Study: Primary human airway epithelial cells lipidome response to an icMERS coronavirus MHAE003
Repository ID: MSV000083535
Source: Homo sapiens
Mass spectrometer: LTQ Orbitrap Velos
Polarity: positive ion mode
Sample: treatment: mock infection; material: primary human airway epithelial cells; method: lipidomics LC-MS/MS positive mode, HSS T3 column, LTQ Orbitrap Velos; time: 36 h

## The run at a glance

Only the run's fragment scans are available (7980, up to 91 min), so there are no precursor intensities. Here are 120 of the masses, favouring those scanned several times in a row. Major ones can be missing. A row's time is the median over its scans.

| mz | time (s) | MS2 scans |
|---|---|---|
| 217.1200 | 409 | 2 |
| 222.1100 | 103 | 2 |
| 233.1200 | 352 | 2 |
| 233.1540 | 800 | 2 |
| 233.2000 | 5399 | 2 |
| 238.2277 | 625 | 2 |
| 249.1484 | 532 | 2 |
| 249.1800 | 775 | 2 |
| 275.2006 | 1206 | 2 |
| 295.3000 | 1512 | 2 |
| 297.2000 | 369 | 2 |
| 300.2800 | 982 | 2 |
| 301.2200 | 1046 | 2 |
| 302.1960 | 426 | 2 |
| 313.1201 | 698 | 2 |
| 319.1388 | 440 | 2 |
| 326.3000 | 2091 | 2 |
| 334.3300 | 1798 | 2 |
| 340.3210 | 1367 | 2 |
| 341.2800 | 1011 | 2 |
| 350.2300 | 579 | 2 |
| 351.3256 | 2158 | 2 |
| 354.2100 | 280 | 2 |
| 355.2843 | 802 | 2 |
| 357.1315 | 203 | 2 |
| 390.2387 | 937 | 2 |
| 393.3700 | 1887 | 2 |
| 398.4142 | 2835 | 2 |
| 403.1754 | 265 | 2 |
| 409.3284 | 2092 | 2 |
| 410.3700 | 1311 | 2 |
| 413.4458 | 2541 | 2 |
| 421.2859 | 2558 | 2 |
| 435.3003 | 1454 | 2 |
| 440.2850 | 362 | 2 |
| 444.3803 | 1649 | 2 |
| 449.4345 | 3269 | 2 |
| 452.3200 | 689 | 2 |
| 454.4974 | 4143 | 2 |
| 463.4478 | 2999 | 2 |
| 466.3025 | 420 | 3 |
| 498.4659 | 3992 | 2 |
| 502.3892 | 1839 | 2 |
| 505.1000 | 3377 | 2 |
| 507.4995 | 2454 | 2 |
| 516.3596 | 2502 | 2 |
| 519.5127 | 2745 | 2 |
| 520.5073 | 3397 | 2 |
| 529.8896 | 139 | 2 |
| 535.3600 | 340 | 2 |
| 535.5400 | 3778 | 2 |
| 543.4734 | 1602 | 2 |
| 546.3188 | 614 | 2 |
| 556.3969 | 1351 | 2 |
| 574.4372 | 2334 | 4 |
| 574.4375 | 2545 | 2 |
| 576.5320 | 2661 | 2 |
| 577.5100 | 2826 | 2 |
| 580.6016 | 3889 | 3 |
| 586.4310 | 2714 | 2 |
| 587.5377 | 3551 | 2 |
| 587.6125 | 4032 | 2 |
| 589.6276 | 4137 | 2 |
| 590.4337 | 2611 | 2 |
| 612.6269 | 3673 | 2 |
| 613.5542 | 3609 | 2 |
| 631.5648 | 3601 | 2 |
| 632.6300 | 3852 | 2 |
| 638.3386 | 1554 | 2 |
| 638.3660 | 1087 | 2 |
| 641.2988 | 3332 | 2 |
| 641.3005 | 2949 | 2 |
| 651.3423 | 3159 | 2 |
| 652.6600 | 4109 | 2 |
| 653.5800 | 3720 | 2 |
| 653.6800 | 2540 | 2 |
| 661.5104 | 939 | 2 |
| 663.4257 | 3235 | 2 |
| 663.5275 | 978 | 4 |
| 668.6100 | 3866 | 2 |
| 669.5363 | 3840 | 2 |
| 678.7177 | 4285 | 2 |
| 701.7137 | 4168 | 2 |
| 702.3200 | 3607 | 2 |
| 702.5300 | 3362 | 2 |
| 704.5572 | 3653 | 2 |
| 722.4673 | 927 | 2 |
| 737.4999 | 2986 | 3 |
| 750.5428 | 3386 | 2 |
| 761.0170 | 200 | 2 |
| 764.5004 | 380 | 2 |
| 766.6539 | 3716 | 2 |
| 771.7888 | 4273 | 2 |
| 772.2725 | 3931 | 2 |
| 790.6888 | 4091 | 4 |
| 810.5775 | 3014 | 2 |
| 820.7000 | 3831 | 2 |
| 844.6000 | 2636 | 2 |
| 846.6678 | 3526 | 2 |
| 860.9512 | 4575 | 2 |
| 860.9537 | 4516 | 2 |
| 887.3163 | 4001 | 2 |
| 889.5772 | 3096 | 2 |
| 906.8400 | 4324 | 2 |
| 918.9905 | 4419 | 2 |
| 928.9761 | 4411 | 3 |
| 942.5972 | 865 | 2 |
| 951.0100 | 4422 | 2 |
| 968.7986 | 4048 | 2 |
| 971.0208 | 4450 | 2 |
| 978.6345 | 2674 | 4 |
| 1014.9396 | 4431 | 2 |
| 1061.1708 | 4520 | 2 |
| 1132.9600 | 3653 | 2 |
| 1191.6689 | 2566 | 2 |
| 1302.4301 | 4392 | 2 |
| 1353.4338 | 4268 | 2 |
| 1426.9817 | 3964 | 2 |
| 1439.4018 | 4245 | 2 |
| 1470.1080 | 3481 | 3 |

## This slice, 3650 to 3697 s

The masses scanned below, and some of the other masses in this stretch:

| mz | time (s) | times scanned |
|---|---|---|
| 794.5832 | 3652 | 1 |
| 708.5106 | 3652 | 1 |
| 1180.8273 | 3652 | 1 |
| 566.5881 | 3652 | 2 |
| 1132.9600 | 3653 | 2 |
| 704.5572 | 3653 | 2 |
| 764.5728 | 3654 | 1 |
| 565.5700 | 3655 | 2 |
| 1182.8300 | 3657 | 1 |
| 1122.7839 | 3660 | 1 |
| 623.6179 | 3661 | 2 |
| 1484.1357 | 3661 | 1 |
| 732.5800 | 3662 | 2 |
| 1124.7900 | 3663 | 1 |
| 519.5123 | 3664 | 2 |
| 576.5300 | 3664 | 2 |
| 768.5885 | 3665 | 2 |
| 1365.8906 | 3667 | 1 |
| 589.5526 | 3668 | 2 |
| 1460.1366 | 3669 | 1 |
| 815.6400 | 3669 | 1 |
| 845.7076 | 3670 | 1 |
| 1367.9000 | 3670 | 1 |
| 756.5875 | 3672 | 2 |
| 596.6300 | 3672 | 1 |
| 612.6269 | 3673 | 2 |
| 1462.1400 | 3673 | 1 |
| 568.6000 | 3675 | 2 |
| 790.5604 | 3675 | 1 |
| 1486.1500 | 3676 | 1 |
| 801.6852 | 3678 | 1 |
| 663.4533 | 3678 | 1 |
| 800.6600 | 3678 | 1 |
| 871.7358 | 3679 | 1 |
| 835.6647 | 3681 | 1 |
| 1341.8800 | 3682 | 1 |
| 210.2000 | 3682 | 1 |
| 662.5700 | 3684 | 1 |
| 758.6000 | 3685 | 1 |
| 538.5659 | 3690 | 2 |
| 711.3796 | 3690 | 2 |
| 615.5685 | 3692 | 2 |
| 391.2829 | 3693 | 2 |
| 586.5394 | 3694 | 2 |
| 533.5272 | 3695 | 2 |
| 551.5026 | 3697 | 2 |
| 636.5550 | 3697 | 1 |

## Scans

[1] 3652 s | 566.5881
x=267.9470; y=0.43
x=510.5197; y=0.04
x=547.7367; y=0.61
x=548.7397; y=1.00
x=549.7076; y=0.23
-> Reads as inorganic or metal-containing ion.

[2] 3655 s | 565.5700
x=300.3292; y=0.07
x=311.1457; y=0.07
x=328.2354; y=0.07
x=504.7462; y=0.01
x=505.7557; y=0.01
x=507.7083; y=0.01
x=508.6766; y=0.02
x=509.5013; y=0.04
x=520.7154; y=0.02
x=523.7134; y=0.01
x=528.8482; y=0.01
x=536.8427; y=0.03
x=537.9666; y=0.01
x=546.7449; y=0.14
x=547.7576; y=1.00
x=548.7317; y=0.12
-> Reads as inorganic or metal-containing ion. This scan alone may not settle the call.

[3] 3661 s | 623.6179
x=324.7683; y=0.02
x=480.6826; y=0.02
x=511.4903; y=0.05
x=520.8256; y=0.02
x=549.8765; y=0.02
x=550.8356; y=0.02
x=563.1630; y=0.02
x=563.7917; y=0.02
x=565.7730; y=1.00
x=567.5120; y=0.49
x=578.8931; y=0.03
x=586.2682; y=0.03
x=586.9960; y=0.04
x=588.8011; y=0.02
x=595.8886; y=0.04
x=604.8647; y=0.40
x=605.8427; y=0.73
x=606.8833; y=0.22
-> Reads as inorganic or metal-containing ion.

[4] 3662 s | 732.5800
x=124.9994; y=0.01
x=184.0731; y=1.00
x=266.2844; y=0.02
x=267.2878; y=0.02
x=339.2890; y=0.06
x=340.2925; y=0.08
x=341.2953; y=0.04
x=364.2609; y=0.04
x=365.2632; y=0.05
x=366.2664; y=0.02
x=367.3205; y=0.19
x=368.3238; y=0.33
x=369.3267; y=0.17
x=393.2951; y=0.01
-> Ion formula probably C41H81NO7P+. The selected precursor is its M+2 isotope peak.

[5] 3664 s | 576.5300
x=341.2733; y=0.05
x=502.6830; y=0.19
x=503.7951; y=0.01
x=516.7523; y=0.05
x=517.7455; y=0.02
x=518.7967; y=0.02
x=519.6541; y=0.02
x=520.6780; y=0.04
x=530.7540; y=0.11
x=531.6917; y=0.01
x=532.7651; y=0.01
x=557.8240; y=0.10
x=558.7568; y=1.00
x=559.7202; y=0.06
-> Ion formula C37H70NO3+; adduct and structure open. This scan alone may not settle the call.

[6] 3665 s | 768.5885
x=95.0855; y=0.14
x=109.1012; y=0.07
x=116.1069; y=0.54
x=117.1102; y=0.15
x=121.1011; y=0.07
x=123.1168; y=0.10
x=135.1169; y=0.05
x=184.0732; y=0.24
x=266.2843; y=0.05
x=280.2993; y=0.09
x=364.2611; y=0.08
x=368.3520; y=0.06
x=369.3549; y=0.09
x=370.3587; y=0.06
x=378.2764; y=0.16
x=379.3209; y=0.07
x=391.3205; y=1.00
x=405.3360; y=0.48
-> Ion formula probably C44H83NO7P+. Likely class: Glycerophospholipids.
Annotated peaks:
  95.0855 = C7H11+
  109.1012 = C8H13+
  116.1069 = C6H14NO+
  121.1011 = C9H13+
  123.1168 = C9H15+
  135.1169 = C10H15+
  184.0732 = C5H15NO4P+
  266.2843 = C18H36N+
  280.2993 = C19H38N+
  368.3520 = C23H46NO2+
  378.2764 = C19H41NO4P+
  379.3209 = C24H43O3+
  391.3205 = C25H43O3+
  405.3360 = C26H45O3+

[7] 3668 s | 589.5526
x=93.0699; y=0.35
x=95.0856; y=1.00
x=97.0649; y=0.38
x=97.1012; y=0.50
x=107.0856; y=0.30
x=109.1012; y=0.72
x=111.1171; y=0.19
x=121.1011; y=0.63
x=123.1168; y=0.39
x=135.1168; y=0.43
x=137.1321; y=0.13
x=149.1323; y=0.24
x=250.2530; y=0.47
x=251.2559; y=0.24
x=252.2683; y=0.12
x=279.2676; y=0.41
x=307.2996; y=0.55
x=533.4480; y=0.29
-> Likely formula C39H72O3 ([M+H]+, ion C39H73O3+).
Annotated peaks:
  93.0699 = C7H9+
  95.0856 = C7H11+
  97.0649 = C6H9O+
  97.1012 = C7H13+
  107.0856 = C8H11+
  109.1012 = C8H13+
  111.1171 = C8H15+
  121.1011 = C9H13+
  123.1168 = C9H15+
  135.1168 = C10H15+
  137.1321 = C10H17+
  149.1323 = C11H17+
  279.2676 = C19H35O+
  307.2996 = C21H39O+

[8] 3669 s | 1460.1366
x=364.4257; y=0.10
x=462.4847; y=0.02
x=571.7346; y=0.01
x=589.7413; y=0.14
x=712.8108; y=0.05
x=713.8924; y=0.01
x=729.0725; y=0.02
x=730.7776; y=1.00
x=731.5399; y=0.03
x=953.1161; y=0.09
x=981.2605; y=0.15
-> Ion formula C82H161N2O14P2+; adduct and structure open. This ion alone may not settle the call. Some main peaks are unassigned, so the spectrum may be mixed.

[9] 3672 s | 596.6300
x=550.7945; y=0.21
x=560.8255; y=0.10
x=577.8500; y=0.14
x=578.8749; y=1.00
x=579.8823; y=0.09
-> Reads as inorganic or metal-containing ion.

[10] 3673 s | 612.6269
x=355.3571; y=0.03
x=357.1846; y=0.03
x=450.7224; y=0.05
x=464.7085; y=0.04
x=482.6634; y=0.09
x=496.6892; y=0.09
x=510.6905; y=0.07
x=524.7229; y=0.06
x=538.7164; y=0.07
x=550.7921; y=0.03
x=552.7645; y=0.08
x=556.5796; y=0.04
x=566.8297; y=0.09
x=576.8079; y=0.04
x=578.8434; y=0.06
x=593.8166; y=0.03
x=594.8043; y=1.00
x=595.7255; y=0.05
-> Reads as inorganic or metal-containing ion.

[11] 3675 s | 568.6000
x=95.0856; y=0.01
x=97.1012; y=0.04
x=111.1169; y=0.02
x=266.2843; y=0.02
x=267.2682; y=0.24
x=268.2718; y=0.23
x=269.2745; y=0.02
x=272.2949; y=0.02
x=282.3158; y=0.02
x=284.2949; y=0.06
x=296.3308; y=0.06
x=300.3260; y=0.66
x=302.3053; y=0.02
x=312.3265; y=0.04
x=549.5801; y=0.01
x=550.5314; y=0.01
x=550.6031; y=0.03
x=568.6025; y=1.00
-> Ion formula probably C37H78NO2+. This scan alone may not settle the call.
Annotated peaks:
  97.1012 = C7H13+
  267.2682 = C18H35O+
  284.2949 = C18H38NO+
  296.3308 = C20H42N+
  300.3260 = C19H42NO+
  312.3265 = C20H42NO+
  568.6025 = C37H78NO2+ (precursor)

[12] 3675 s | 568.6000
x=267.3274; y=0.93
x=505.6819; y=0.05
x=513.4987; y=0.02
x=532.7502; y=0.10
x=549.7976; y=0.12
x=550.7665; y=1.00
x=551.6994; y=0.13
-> Reads as inorganic or metal-containing ion.

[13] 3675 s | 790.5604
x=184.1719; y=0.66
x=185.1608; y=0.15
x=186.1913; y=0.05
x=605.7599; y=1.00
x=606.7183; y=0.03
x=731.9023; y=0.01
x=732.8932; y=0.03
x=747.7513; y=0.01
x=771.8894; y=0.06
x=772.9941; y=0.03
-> Ion formula probably C42H81NO10P+. This scan alone may not settle the call. Some main peaks are unassigned, so the spectrum may be mixed.

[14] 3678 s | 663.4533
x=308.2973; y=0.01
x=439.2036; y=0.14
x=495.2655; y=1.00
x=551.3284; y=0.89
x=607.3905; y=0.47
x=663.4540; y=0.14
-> [M+H]+ of C42H63O4P, probably Tris(2,4-di-tert-butylphenyl)phosphate, CC(C)(C)c1ccc(OP(=O)(Oc2ccc(C(C)(C)C)cc2C(C)(C)C)Oc2ccc(C(C)(C)C)cc2C(C)(C)C)c(C(C)(C)C)c1. Likely class: Organic phosphoric acids and derivatives.
Ranked candidates for C42H63O4P [M+H]+:
  Tris(2,4-di-tert-butylphenyl)phosphate, CC(C)(C)c1ccc(OP(=O)(Oc2ccc(C(C)(C)C)cc2C(C)(C)C)Oc2ccc(C(C)(C)C)cc2C(C)(C)C)c(C(C)(C)C)c1 (80%)
  tris(3,5-ditert-butylphenyl) phosphate, CC(C)(C)c1cc(OP(=O)(Oc2cc(C(C)(C)C)cc(C(C)(C)C)c2)Oc2cc(C(C)(C)C)cc(C(C)(C)C)c2)cc(C(C)(C)C)c1 (4%)
  other (16%)
Annotated peaks:
  439.2036 = C26H32O4P+
  495.2655 = C30H40O4P+
  551.3284 = C34H48O4P+
  607.3905 = C38H56O4P+ loss of C4H8
  663.4540 = C42H64O4P+ (precursor)

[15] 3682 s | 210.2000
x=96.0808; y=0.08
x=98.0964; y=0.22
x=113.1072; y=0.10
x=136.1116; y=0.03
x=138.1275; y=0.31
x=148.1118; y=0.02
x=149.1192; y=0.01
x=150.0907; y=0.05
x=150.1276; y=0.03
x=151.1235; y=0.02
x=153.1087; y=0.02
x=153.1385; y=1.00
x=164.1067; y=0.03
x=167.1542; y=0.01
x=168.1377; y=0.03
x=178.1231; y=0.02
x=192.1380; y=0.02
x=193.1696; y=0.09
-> No confident formula. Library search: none.

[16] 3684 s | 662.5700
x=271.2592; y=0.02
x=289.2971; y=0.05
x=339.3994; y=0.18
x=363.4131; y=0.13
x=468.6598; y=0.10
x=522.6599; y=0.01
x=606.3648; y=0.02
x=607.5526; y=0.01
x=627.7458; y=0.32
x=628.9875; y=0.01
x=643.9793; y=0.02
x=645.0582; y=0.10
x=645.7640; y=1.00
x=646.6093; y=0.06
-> Ion formula C41H76NO5+; adduct and structure open. This scan alone may not settle the call. Some main peaks are unassigned, so the spectrum may be mixed.

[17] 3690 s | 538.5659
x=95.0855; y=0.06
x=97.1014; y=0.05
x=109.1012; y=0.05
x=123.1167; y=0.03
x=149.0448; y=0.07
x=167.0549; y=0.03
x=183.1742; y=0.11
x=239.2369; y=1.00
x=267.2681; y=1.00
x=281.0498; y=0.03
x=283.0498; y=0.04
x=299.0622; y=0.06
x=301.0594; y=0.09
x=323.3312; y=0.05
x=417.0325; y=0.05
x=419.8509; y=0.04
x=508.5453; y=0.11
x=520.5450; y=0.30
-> Small ions: 97.1014 C7H13+, 95.0855 C7H11+. No confident formula. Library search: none.

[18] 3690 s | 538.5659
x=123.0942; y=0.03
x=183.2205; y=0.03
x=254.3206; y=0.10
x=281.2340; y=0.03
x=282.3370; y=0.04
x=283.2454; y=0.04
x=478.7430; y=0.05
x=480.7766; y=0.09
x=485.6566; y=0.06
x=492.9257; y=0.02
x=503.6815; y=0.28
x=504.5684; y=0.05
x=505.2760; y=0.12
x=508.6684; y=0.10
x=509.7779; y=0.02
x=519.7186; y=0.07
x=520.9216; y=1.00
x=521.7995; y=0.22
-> Reads as inorganic or metal-containing ion.

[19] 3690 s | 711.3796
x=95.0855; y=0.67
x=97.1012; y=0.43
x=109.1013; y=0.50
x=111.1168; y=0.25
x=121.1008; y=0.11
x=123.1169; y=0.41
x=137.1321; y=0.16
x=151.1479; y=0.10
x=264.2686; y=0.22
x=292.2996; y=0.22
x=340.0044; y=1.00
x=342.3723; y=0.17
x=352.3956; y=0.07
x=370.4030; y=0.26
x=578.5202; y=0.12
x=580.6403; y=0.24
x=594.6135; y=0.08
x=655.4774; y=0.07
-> Small ions: 151.1479 C11H19+, 137.1321 C10H17+, 123.1169 C9H15+, 121.1008 C9H13+, 111.1168 C8H15+, 109.1013 C8H13+, 97.1012 C7H13+, 95.0855 C7H11+. No confident formula. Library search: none.

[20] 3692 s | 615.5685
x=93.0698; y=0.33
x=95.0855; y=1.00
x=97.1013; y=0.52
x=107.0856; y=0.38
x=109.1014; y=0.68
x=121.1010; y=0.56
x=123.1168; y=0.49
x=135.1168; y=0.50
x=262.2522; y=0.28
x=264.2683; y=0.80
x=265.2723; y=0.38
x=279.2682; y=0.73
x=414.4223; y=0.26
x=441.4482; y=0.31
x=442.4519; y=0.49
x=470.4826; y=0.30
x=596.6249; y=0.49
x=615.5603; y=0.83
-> Ion formula probably C41H75O3+.
Ranked candidates for C41H74O3 [M+H]+:
  CCCCCC=CCC=CCCCCCCCCC1(CCCCCCCCC=CCC=CCCCCC)OCC(CCO)O1 (38%)
  other (62%)
Annotated peaks:
  93.0698 = C7H9+
  95.0855 = C7H11+
  97.1013 = C7H13+
  107.0856 = C8H11+
  109.1014 = C8H13+
  121.1010 = C9H13+
  123.1168 = C9H15+
  135.1168 = C10H15+
  279.2682 = C19H35O+
  414.4223 = C30H54+•
  442.4519 = C32H58+•
  470.4826 = C34H62+•

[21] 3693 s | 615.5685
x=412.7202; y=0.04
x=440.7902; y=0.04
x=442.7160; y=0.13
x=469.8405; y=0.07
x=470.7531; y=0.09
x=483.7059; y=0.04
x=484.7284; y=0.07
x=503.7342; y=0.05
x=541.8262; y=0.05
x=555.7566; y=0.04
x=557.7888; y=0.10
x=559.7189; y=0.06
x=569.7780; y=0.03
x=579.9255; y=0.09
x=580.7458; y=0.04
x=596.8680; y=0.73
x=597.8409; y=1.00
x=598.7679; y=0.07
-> Reads as inorganic or metal-containing ion.

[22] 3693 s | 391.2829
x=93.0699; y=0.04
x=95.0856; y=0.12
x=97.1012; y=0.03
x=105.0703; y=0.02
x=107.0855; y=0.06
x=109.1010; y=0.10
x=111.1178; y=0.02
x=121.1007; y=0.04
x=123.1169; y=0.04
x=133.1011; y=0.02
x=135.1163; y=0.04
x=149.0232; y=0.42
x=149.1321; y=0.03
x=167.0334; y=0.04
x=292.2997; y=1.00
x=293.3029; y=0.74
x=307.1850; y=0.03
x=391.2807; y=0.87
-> Small ions: 109.1010 C8H13+, 107.0855 C8H11+, 95.0856 C7H11+. No confident formula. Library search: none.

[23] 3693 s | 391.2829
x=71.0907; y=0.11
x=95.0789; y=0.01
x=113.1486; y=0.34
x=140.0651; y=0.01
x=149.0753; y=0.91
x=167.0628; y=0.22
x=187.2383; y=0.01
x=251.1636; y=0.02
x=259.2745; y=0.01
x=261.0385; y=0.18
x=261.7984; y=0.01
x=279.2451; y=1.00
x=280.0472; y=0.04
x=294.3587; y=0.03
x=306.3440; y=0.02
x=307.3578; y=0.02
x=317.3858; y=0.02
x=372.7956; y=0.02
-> Ion formula probably C24H39O4+. This scan alone may not settle the call. Some main peaks are unassigned, so the spectrum may be mixed.

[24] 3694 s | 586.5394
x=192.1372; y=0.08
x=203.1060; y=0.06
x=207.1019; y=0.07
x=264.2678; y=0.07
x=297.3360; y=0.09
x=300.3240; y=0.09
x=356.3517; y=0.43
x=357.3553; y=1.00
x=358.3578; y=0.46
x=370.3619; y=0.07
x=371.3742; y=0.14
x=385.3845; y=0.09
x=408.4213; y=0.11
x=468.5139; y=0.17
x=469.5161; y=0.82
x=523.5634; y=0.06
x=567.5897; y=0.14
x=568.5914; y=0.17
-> Ion formula probably C35H72NO5+.

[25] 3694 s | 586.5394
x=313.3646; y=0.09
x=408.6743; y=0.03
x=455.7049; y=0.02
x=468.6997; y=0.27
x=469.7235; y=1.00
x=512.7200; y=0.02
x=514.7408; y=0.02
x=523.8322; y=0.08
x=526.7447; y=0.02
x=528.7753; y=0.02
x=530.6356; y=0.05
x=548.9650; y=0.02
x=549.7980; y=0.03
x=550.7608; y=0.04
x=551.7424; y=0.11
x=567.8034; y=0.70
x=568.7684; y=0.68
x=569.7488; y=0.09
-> Ion formula probably C35H72NO5+. This scan alone may not settle the call. Some main peaks are unassigned, so the spectrum may be mixed.

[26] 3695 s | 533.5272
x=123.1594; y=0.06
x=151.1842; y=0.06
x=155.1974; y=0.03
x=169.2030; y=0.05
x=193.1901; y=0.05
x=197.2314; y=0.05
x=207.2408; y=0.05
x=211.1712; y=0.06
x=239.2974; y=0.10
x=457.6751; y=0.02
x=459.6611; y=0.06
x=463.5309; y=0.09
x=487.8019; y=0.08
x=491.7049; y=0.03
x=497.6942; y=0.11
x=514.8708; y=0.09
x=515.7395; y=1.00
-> Ion formula C36H69O2+; adduct and structure open. This scan alone may not settle the call. Some main peaks are unassigned, so the spectrum may be mixed.

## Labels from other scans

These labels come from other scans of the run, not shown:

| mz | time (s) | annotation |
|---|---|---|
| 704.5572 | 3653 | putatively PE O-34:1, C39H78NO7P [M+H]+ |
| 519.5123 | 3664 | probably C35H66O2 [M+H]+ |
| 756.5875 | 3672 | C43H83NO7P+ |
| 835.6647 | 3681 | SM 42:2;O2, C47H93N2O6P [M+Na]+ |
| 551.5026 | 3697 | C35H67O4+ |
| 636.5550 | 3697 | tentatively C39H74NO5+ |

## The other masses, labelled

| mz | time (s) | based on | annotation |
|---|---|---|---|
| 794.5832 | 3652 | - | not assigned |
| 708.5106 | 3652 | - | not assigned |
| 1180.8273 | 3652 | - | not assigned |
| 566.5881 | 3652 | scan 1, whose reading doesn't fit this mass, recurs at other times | not assigned (perhaps background, or a peak's tail) |
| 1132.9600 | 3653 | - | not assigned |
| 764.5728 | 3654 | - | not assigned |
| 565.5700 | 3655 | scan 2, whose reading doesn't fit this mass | not assigned |
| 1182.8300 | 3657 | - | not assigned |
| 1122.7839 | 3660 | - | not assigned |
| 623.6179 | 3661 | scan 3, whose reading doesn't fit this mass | not assigned |
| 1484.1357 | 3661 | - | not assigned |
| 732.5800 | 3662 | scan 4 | perhaps an isotope peak of C41H81NO7P+ |
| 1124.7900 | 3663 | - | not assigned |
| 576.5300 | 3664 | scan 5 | probably C37H70NO3+ |
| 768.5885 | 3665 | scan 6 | tentatively C44H83NO7P+ |
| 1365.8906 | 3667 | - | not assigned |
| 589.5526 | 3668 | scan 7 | probably C39H72O3 [M+H]+ |
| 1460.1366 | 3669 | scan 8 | probably C82H161N2O14P2+ (the spectrum may be mixed) |
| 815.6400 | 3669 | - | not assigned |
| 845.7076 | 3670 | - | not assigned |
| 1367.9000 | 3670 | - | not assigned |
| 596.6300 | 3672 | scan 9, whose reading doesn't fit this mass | not assigned |
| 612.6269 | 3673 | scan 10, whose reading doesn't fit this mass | not assigned |
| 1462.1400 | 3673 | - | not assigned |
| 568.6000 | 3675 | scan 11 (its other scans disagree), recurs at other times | tentatively C37H78NO2+ (perhaps background, or a peak's tail) |
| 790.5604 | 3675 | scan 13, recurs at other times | tentatively C42H81NO10P+ (the spectrum may be mixed) (perhaps background, or a peak's tail) |
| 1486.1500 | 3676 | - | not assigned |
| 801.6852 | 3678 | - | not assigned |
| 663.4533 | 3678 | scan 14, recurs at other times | likely Tris(2,4-di-tert-butylphenyl)phosphate, C42H63O4P [M+H]+, usually a lab contaminant (perhaps background, or a peak's tail) |
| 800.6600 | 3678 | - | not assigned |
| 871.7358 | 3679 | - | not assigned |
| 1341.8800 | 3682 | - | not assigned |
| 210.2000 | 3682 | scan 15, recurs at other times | not assigned (perhaps background, or a peak's tail) |
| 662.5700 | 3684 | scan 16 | probably C41H76NO5+ (the spectrum may be mixed) |
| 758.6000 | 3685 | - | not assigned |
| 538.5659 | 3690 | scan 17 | not assigned |
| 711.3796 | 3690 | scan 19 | not assigned |
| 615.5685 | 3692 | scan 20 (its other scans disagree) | tentatively C41H75O3+ |
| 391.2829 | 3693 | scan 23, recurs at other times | tentatively C24H39O4+ (the spectrum may be mixed) (perhaps background, or a peak's tail) |
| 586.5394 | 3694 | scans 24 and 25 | tentatively C35H72NO5+ |
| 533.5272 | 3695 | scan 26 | probably C36H69O2+ (the spectrum may be mixed) |